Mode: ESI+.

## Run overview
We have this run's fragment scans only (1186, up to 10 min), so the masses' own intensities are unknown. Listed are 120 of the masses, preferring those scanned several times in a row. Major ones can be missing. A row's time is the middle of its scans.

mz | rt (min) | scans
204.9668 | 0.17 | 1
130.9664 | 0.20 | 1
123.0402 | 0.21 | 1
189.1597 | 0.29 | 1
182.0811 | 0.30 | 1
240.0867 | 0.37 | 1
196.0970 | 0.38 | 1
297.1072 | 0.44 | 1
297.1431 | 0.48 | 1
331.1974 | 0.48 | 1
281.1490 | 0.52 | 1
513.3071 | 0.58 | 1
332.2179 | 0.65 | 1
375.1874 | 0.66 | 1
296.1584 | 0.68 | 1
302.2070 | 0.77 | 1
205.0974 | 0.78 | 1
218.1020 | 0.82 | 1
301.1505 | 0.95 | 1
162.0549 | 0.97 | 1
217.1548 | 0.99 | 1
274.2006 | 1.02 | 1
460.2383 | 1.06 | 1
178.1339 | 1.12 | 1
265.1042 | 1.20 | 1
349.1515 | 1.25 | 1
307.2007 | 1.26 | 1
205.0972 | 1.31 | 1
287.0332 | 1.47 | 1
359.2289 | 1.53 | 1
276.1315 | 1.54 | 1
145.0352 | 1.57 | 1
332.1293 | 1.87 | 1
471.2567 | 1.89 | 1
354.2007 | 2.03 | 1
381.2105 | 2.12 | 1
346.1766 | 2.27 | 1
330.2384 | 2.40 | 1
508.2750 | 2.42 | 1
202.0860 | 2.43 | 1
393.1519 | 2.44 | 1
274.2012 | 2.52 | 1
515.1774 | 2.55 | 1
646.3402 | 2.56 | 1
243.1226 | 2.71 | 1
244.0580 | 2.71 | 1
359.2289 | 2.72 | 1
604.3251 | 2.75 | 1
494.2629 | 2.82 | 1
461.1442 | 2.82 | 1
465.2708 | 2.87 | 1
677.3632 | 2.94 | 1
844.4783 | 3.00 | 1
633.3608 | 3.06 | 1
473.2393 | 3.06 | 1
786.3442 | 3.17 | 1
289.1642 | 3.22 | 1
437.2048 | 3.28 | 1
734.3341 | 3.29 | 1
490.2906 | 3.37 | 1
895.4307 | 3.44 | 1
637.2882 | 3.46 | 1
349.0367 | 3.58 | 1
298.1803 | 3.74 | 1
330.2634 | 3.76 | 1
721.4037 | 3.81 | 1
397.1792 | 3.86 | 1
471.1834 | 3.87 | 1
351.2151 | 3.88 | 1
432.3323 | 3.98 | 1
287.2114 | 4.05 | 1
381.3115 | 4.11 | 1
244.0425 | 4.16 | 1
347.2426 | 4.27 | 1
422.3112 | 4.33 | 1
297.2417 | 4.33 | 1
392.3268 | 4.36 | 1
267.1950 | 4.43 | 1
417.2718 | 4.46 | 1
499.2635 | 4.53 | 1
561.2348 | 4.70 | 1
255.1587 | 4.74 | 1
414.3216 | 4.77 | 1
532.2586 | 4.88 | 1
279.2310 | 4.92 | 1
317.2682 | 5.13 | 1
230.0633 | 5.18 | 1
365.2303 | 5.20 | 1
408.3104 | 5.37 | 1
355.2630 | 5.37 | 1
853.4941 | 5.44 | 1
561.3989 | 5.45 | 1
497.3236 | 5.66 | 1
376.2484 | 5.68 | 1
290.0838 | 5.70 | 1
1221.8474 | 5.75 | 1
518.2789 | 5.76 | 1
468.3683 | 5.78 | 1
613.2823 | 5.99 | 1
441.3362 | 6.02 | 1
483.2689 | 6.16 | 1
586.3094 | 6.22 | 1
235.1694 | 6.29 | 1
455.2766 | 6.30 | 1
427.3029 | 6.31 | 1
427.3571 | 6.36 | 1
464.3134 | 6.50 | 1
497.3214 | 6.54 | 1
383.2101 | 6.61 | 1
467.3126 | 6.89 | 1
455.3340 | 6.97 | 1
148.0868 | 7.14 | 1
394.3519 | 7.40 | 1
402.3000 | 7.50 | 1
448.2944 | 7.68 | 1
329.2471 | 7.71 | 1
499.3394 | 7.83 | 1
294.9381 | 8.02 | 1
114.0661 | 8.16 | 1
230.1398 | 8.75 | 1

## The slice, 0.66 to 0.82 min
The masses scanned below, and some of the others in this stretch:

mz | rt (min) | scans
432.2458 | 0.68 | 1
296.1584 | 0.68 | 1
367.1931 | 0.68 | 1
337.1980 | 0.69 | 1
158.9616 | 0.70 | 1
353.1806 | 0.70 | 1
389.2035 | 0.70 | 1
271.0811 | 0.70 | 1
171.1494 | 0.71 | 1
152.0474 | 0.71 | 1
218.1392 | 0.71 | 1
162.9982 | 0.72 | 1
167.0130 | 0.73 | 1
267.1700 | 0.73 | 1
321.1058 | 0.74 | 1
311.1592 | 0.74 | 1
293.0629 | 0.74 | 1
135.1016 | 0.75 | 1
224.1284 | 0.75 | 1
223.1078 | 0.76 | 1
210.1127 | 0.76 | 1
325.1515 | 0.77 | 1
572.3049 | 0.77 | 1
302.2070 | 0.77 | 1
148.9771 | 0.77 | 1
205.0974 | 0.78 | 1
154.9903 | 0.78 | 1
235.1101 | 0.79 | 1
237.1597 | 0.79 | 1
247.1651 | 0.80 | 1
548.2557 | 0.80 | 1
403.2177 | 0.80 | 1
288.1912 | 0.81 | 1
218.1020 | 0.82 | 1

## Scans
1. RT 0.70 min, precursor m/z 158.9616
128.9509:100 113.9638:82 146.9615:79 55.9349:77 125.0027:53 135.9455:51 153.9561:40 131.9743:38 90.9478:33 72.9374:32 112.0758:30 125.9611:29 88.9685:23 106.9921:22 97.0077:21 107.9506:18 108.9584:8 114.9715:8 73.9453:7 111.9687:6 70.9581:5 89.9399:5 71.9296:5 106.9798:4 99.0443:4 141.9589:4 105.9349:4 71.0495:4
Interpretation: Reads as salt cluster ion. Estimated probability 0.80.

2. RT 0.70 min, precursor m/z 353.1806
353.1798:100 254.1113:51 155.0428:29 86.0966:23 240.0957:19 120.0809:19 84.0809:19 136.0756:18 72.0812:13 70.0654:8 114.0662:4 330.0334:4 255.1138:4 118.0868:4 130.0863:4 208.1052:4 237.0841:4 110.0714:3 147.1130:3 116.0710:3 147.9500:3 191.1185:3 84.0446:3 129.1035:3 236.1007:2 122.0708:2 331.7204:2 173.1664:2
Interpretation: C14H26N4NaO5+; most likely C14H26N4O5 as [M+Na]+. No structure assigned. Another ion of the same compound would help confirm this. Estimated probability 0.78.
Peak assignments:
- 353.1798 C14H26N4NaO5+ precursor
- 254.1113 C9H17N3NaO4+ loss of C5H9NO
- 240.0957 C8H15N3NaO4+
- 237.0841 C9H14N2NaO4+
- 236.1007 C9H15N3NaO3+
- 208.1052 C8H15N3NaO2+
- 191.1185 C11H15N2O+
- 155.0428 C4H8N2NaO3+
- 147.1130 C6H15N2O2+
- 136.0756 C8H10NO+
- 130.0863 C6H12NO2+
- 122.0708 C6H8N3+
- 120.0809 C8H10N+
- 118.0868 C5H12NO2+
- 116.0710 C5H10NO2+
- 114.0662 C4H8N3O+
- 110.0714 C5H8N3+
- 86.0966 C5H12N+
- 84.0809 C5H10N+
- 84.0446 C4H6NO+
- 72.0812 C4H10N+
- 70.0654 C4H8N+

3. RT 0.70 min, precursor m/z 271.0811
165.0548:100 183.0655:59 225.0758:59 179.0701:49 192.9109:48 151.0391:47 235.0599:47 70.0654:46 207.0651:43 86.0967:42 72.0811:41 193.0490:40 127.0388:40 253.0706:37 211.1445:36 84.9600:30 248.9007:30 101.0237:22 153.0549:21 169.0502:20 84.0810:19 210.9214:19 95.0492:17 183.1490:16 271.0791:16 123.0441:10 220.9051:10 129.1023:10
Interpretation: Precursor loses H2O to 253.0706, 2 H2O to 235.0599, CH2O2 to 225.0758, CH2O2 + H2O to 207.0651. By mass alone: 153.0549 C8H9O3+, 127.0388 C6H7O3+, 123.0441 C7H7O2+, 101.0237 C4H5O3+, 95.0492 C6H7O+, 84.0810 C5H10N+, 70.0654 C4H8N+. Possible markers: 84.0810 (lysine or pipecolate immonium), 70.0654 (proline immonium).

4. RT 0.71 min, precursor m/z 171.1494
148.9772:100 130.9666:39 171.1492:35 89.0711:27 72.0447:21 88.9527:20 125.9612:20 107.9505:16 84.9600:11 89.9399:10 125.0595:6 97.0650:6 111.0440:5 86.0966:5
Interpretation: Best ion formula, uncertain: C9H19N2O+. Much of the strong signal is not assigned to this ion.

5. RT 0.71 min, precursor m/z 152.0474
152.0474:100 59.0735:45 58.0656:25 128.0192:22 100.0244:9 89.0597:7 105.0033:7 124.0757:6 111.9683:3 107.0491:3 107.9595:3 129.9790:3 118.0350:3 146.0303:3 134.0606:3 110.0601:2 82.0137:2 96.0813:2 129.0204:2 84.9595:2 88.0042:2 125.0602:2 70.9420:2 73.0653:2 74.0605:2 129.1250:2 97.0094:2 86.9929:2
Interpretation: By mass alone: 107.0491 C7H7O+, 89.0597 C4H9O2+, 58.0656 C3H8N+. Possible markers: 89.0597 (polyethylene glycol unit).

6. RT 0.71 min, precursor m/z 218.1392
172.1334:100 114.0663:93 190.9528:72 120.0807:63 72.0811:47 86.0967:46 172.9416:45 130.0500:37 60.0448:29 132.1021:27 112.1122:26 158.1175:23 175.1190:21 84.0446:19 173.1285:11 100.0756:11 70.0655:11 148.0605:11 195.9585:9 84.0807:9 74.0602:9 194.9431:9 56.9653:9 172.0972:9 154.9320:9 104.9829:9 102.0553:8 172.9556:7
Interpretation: Best ion formula, uncertain: C10H20NO4+. Estimated probability 0.54.
Peak assignments:
- 172.1334 C9H18NO2+ loss of CH2O2
- 172.0972 C8H14NO3+ loss of C2H6O
- 158.1175 C8H16NO2+ loss of C2H4O2
- 148.0605 C5H10NO4+ loss of C5H10
- 132.1021 C6H14NO2+ loss of C4H6O2
- 130.0500 C5H8NO3+ loss of C5H12O
- 120.0807 C8H10N+
- 112.1122 C7H14N+
- 102.0553 C4H8NO2+
- 100.0756 C5H10NO+
- 86.0967 C5H12N+
- 84.0807 C5H10N+
- 84.0446 C4H6NO+
- 74.0602 C3H8NO+
- 72.0811 C4H10N+
- 70.0655 C4H8N+
- 60.0448 C2H6NO+

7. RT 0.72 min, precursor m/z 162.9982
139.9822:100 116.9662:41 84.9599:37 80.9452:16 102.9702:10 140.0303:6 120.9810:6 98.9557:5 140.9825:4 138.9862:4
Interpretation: Reads as inorganic or metal-containing ion. This scan alone may not settle the call. Estimated probability 0.78.

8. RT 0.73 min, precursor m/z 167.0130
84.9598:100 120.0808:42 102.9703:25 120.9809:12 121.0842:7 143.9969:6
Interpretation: Probably not a sample metabolite as such: calcium adduct ion, CaC5H7N2O2+. Estimated probability 0.86.

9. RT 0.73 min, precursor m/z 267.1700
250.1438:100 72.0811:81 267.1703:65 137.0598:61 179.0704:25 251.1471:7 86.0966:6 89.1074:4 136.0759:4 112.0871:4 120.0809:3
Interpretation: [M+H]+ of C14H22N2O3, probably COc1cc(CCC(=O)NCCCCN)ccc1O. Estimated probability 0.76. Class: Phenols.
Structure candidates for C14H22N2O3 [M+H]+, most likely first:
- COc1cc(CCC(=O)NCCCCN)ccc1O, p=76%
- not listed, p=24%
Peak assignments:
- 267.1703 C14H23N2O3+ precursor
- 250.1438 C14H20NO3+ loss of NH3
- 179.0704 C10H11O3+ (piece *C(=O)CCc1ccc(O)c(OC)c1)
- 137.0598 C8H9O2+ (piece *Cc1ccc(O)c(OC)c1)
- 136.0759 C8H10NO+
- 89.1074 C4H13N2+ (piece *NCCCCN)
- 86.0966 C5H12N+
- 72.0811 C4H10N+ (piece *CCCCN)

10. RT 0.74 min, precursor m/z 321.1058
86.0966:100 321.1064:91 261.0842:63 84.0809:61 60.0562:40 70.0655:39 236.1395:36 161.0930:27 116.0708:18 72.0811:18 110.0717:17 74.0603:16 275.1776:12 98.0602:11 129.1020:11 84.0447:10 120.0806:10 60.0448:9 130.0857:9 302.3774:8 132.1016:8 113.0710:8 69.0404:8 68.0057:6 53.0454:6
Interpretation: Best ion formula, uncertain: C13H18N2NaO6+. Another ion of the same compound would help confirm this. Estimated probability 0.77.
Peak assignments:
- 321.1064 C13H18N2NaO6+ precursor
- 261.0842 C11H14N2NaO4+ loss of C2H4O2
- 132.1016 C6H14NO2+
- 130.0857 C6H12NO2+
- 129.1020 C6H13N2O+
- 120.0806 C8H10N+
- 116.0708 C5H10NO2+
- 113.0710 C5H9N2O+
- 98.0602 C5H8NO+
- 86.0966 C5H12N+
- 84.0809 C5H10N+
- 84.0447 C4H6NO+
- 74.0603 C3H8NO+
- 72.0811 C4H10N+
- 70.0655 C4H8N+
- 60.0448 C2H6NO+

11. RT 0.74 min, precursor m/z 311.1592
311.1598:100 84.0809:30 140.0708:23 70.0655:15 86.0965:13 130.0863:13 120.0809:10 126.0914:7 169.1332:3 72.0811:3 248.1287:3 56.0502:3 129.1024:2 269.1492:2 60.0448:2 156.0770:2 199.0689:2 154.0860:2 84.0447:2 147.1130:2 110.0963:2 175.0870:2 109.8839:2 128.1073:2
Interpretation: Best ion formula, uncertain: C15H23N2O5+. Estimated probability 0.72.
Peak assignments:
- 311.1598 C15H23N2O5+ precursor
- 269.1492 C13H21N2O4+ loss of C2H2O
- 248.1287 C14H18NO3+ loss of CH5NO2
- 175.0870 C10H11N2O+
- 169.1332 C9H17N2O+
- 154.0860 C8H12NO2+
- 147.1130 C6H15N2O2+
- 140.0708 C7H10NO2+
- 130.0863 C6H12NO2+
- 129.1024 C6H13N2O+
- 128.1073 C7H14NO+
- 126.0914 C7H12NO+
- 120.0809 C8H10N+
- 110.0963 C7H12N+
- 86.0965 C5H12N+
- 84.0809 C5H10N+
- 84.0447 C4H6NO+
- 72.0811 C4H10N+
- 70.0655 C4H8N+
- 60.0448 C2H6NO+
- 56.0502 C3H6N+

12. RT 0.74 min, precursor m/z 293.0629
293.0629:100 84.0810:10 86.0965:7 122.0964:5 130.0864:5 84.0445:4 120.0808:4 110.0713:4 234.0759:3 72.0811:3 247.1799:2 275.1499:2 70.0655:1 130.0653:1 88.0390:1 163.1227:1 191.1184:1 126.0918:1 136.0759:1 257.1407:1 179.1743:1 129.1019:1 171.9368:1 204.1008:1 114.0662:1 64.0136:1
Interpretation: By mass alone: 130.0864 C6H12NO2+, 130.0653 C9H8N+, 114.0662 C4H8N3O+, 110.0713 C5H8N3+, 88.0390 C3H6NO2+, 86.0965 C5H12N+, 84.0810 C5H10N+, 84.0445 C4H6NO+, 72.0811 C4H10N+, 70.0655 C4H8N+. Possible markers: 110.0713 (histidine immonium), 86.0965 (leucine or isoleucine immonium), 84.0810 (lysine or pipecolate immonium).

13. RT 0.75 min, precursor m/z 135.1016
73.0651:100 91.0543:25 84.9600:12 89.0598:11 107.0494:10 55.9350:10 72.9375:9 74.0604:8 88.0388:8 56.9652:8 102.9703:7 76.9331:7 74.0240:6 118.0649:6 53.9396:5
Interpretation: [M+H]+ of C6H14O3, probably 2-(2-Ethoxyethoxy)ethanol, CCOCCOCCO. Estimated probability 0.78. Class: Organooxygen compounds.
Structure candidates for C6H14O3 [M+H]+, most likely first:
- 2-(2-Ethoxyethoxy)ethanol, CCOCCOCCO, p=78%
- not listed, p=22%
Peak assignments:
- 89.0598 C4H9O2+ loss of C2H6O
- 73.0651 C4H9O+ (piece *CCOCC)

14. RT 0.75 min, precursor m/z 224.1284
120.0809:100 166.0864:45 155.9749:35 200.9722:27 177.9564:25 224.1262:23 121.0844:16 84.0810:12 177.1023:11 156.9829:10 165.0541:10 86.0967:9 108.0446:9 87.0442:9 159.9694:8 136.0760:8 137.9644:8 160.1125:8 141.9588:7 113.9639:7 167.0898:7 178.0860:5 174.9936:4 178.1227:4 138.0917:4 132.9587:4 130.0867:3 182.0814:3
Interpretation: Best ion formula, uncertain: C12H18NO3+. This spectrum alone may not be enough to confirm it. Estimated probability 0.70.
Peak assignments:
- 224.1262 C12H18NO3+ precursor
- 178.1227 C11H16NO+ loss of CH2O2
- 178.0860 C10H12NO2+ loss of C2H6O
- 166.0864 C9H12NO2+ loss of C3H6O
- 165.0541 C9H9O3+ loss of C3H9N
- 160.1125 C11H14N+ loss of CH2O2 + H2O
- 136.0760 C8H10NO+ loss of C4H8O2
- 120.0809 C8H10N+
- 108.0446 C6H6NO+
- 87.0442 C4H7O2+
- 86.0967 C5H12N+
- 84.0810 C5H10N+

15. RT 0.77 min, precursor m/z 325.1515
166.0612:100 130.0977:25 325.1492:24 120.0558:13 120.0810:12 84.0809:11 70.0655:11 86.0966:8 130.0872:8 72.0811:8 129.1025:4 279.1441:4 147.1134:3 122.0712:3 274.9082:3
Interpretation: Best ion formula, uncertain: C14H21N4O5+. Estimated probability 0.66. Class: Carboxylic acids and derivatives.
Peak assignments:
- 325.1492 C14H21N4O5+ precursor
- 279.1441 C13H19N4O3+ loss of CH2O2
- 166.0612 C7H8N3O2+
- 130.0977 C5H12N3O+
- 130.0872 C6H12NO2+
- 129.1025 C6H13N2O+
- 120.0810 C8H10N+
- 120.0558 C6H6N3+
- 86.0966 C5H12N+
- 84.0809 C5H10N+
- 72.0811 C4H10N+
- 70.0655 C4H8N+

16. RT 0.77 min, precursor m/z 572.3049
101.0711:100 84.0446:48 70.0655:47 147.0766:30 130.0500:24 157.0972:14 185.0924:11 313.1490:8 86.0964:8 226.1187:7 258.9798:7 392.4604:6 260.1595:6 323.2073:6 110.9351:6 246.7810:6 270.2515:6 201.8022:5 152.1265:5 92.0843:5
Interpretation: C24H42N7O9+; most likely C24H41N7O9 as [M+H]+. No structure assigned. Estimated probability 0.93. Class: Polypeptides.
Peak assignments:
- 313.1490 C12H25O9+
- 226.1187 C10H16N3O3+
- 185.0924 C8H13N2O3+
- 157.0972 C7H13N2O2+
- 147.0766 C5H11N2O3+
- 130.0500 C5H8NO3+
- 101.0711 C4H9N2O+
- 86.0964 C5H12N+
- 84.0446 C4H6NO+
- 70.0655 C4H8N+

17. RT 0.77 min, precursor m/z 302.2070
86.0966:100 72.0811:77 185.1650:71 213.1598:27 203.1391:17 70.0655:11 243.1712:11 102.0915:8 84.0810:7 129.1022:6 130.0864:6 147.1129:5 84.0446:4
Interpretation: [M+H]+ of C14H27N3O4; a weak lead is Ile-Val-Ala, CCC(C)C(N)C(=O)NC(C(=O)NC(C)C(=O)O)C(C)C or something close to it. Estimated probability 0.51.
Structure candidates for C14H27N3O4 [M+H]+, most likely first:
- Ile-Val-Ala, CCC(C)C(N)C(=O)NC(C(=O)NC(C)C(=O)O)C(C)C, p=24%
- Val-Ile-Ala, CCC(C)C(NC(=O)C(N)C(C)C)C(=O)NC(C)C(=O)O, p=4%
- Leu-Val-Ala, CC(C)CC(N)C(=O)NC(C(=O)NC(C)C(=O)O)C(C)C, p=3%
- not listed, p=69%
Peak assignments:
- 243.1712 C12H23N2O3+ loss of C2H5NO
- 213.1598 C11H21N2O2+ loss of C3H7NO2
- 203.1391 C9H19N2O3+ loss of C5H9NO
- 185.1650 C10H21N2O+
- 147.1129 C6H15N2O2+
- 130.0864 C6H12NO2+
- 129.1022 C6H13N2O+
- 102.0915 C5H12NO+
- 86.0966 C5H12N+
- 84.0810 C5H10N+
- 84.0446 C4H6NO+
- 72.0811 C4H10N+
- 70.0655 C4H8N+

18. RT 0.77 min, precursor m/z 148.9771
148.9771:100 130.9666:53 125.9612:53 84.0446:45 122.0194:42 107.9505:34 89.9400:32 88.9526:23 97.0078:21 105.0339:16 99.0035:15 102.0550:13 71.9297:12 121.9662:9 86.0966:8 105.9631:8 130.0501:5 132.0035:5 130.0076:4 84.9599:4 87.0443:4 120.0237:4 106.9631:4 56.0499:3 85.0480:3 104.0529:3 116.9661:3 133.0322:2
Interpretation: Probably not a sample metabolite as such: iron adduct ion, FeC2H7NO3+. Estimated probability 0.97.

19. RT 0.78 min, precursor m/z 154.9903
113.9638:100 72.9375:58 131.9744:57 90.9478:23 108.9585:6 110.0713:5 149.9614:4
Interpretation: Reads as inorganic or metal-containing ion. Estimated probability 0.80.

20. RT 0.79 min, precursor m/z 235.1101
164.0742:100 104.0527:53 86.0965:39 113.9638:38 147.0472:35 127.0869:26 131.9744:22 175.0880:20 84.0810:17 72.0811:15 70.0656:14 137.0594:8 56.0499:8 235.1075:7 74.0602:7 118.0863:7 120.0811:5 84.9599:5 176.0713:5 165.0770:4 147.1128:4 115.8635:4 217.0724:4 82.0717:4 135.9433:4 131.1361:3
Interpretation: C9H19N2O3S+; most likely C9H18N2O3S as [M+H]+. No structure assigned. Estimated probability 0.91. Class: Carboxylic acids and derivatives.
Peak assignments:
- 164.0742 C6H14NO2S+ loss of C3H5NO
- 147.0472 C6H11O2S+ loss of C3H8N2O
- 137.0594 C8H9O2+
- 127.0869 C6H11N2O+
- 120.0811 C8H10N+
- 118.0863 C5H12NO2+
- 113.9638 C3NO2S+
- 104.0527 C4H10NS+
- 86.0965 C5H12N+
- 84.0810 C5H10N+
- 74.0602 C3H8NO+
- 72.0811 C4H10N+
- 70.0656 C4H8N+
- 56.0499 C3H6N+

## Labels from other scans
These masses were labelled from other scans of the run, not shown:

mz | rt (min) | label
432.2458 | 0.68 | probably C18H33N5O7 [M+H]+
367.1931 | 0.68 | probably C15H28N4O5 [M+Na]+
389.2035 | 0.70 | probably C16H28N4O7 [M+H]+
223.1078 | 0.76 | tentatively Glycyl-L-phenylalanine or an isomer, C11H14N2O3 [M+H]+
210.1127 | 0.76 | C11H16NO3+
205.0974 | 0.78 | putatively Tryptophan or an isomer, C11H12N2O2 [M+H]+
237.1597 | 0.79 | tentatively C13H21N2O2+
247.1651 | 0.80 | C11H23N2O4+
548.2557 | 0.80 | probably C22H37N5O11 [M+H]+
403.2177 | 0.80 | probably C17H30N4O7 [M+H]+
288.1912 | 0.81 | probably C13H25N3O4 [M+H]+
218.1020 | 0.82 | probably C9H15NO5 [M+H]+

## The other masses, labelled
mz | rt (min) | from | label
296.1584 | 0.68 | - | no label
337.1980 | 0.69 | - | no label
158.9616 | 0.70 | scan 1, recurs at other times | probably a salt cluster ion (perhaps background, or a peak's tail)
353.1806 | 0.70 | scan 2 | probably C14H26N4O5 [M+Na]+
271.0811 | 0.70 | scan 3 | no label
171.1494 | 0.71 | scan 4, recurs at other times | tentatively C9H19N2O+ (the spectrum may be mixed) (perhaps background, or a peak's tail)
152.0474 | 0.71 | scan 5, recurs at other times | no label (perhaps background, or a peak's tail)
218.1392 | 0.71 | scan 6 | tentatively C10H20NO4+
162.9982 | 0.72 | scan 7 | probably an inorganic or metal-containing ion
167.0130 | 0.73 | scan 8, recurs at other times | probably a calcium adduct ion (perhaps background, or a peak's tail)
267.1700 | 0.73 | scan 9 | likely COc1cc(CCC(=O)NCCCCN)ccc1O, C14H22N2O3 [M+H]+
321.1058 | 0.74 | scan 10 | tentatively C13H18N2NaO6+
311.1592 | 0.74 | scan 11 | tentatively C15H23N2O5+
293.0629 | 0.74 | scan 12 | no label
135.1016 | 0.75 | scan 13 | likely 2-(2-Ethoxyethoxy)ethanol, C6H14O3 [M+H]+, usually a lab contaminant
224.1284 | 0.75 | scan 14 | tentatively C12H18NO3+
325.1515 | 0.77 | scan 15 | tentatively C14H21N4O5+
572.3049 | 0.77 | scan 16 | probably C24H41N7O9 [M+H]+
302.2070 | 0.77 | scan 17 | tentatively Ile-Val-Ala or an isomer, C14H27N3O4 [M+H]+
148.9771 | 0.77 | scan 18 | probably an iron adduct ion
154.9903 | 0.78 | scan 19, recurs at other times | probably an inorganic or metal-containing ion (perhaps background, or a peak's tail)
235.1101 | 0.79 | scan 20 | probably C9H18N2O3S [M+H]+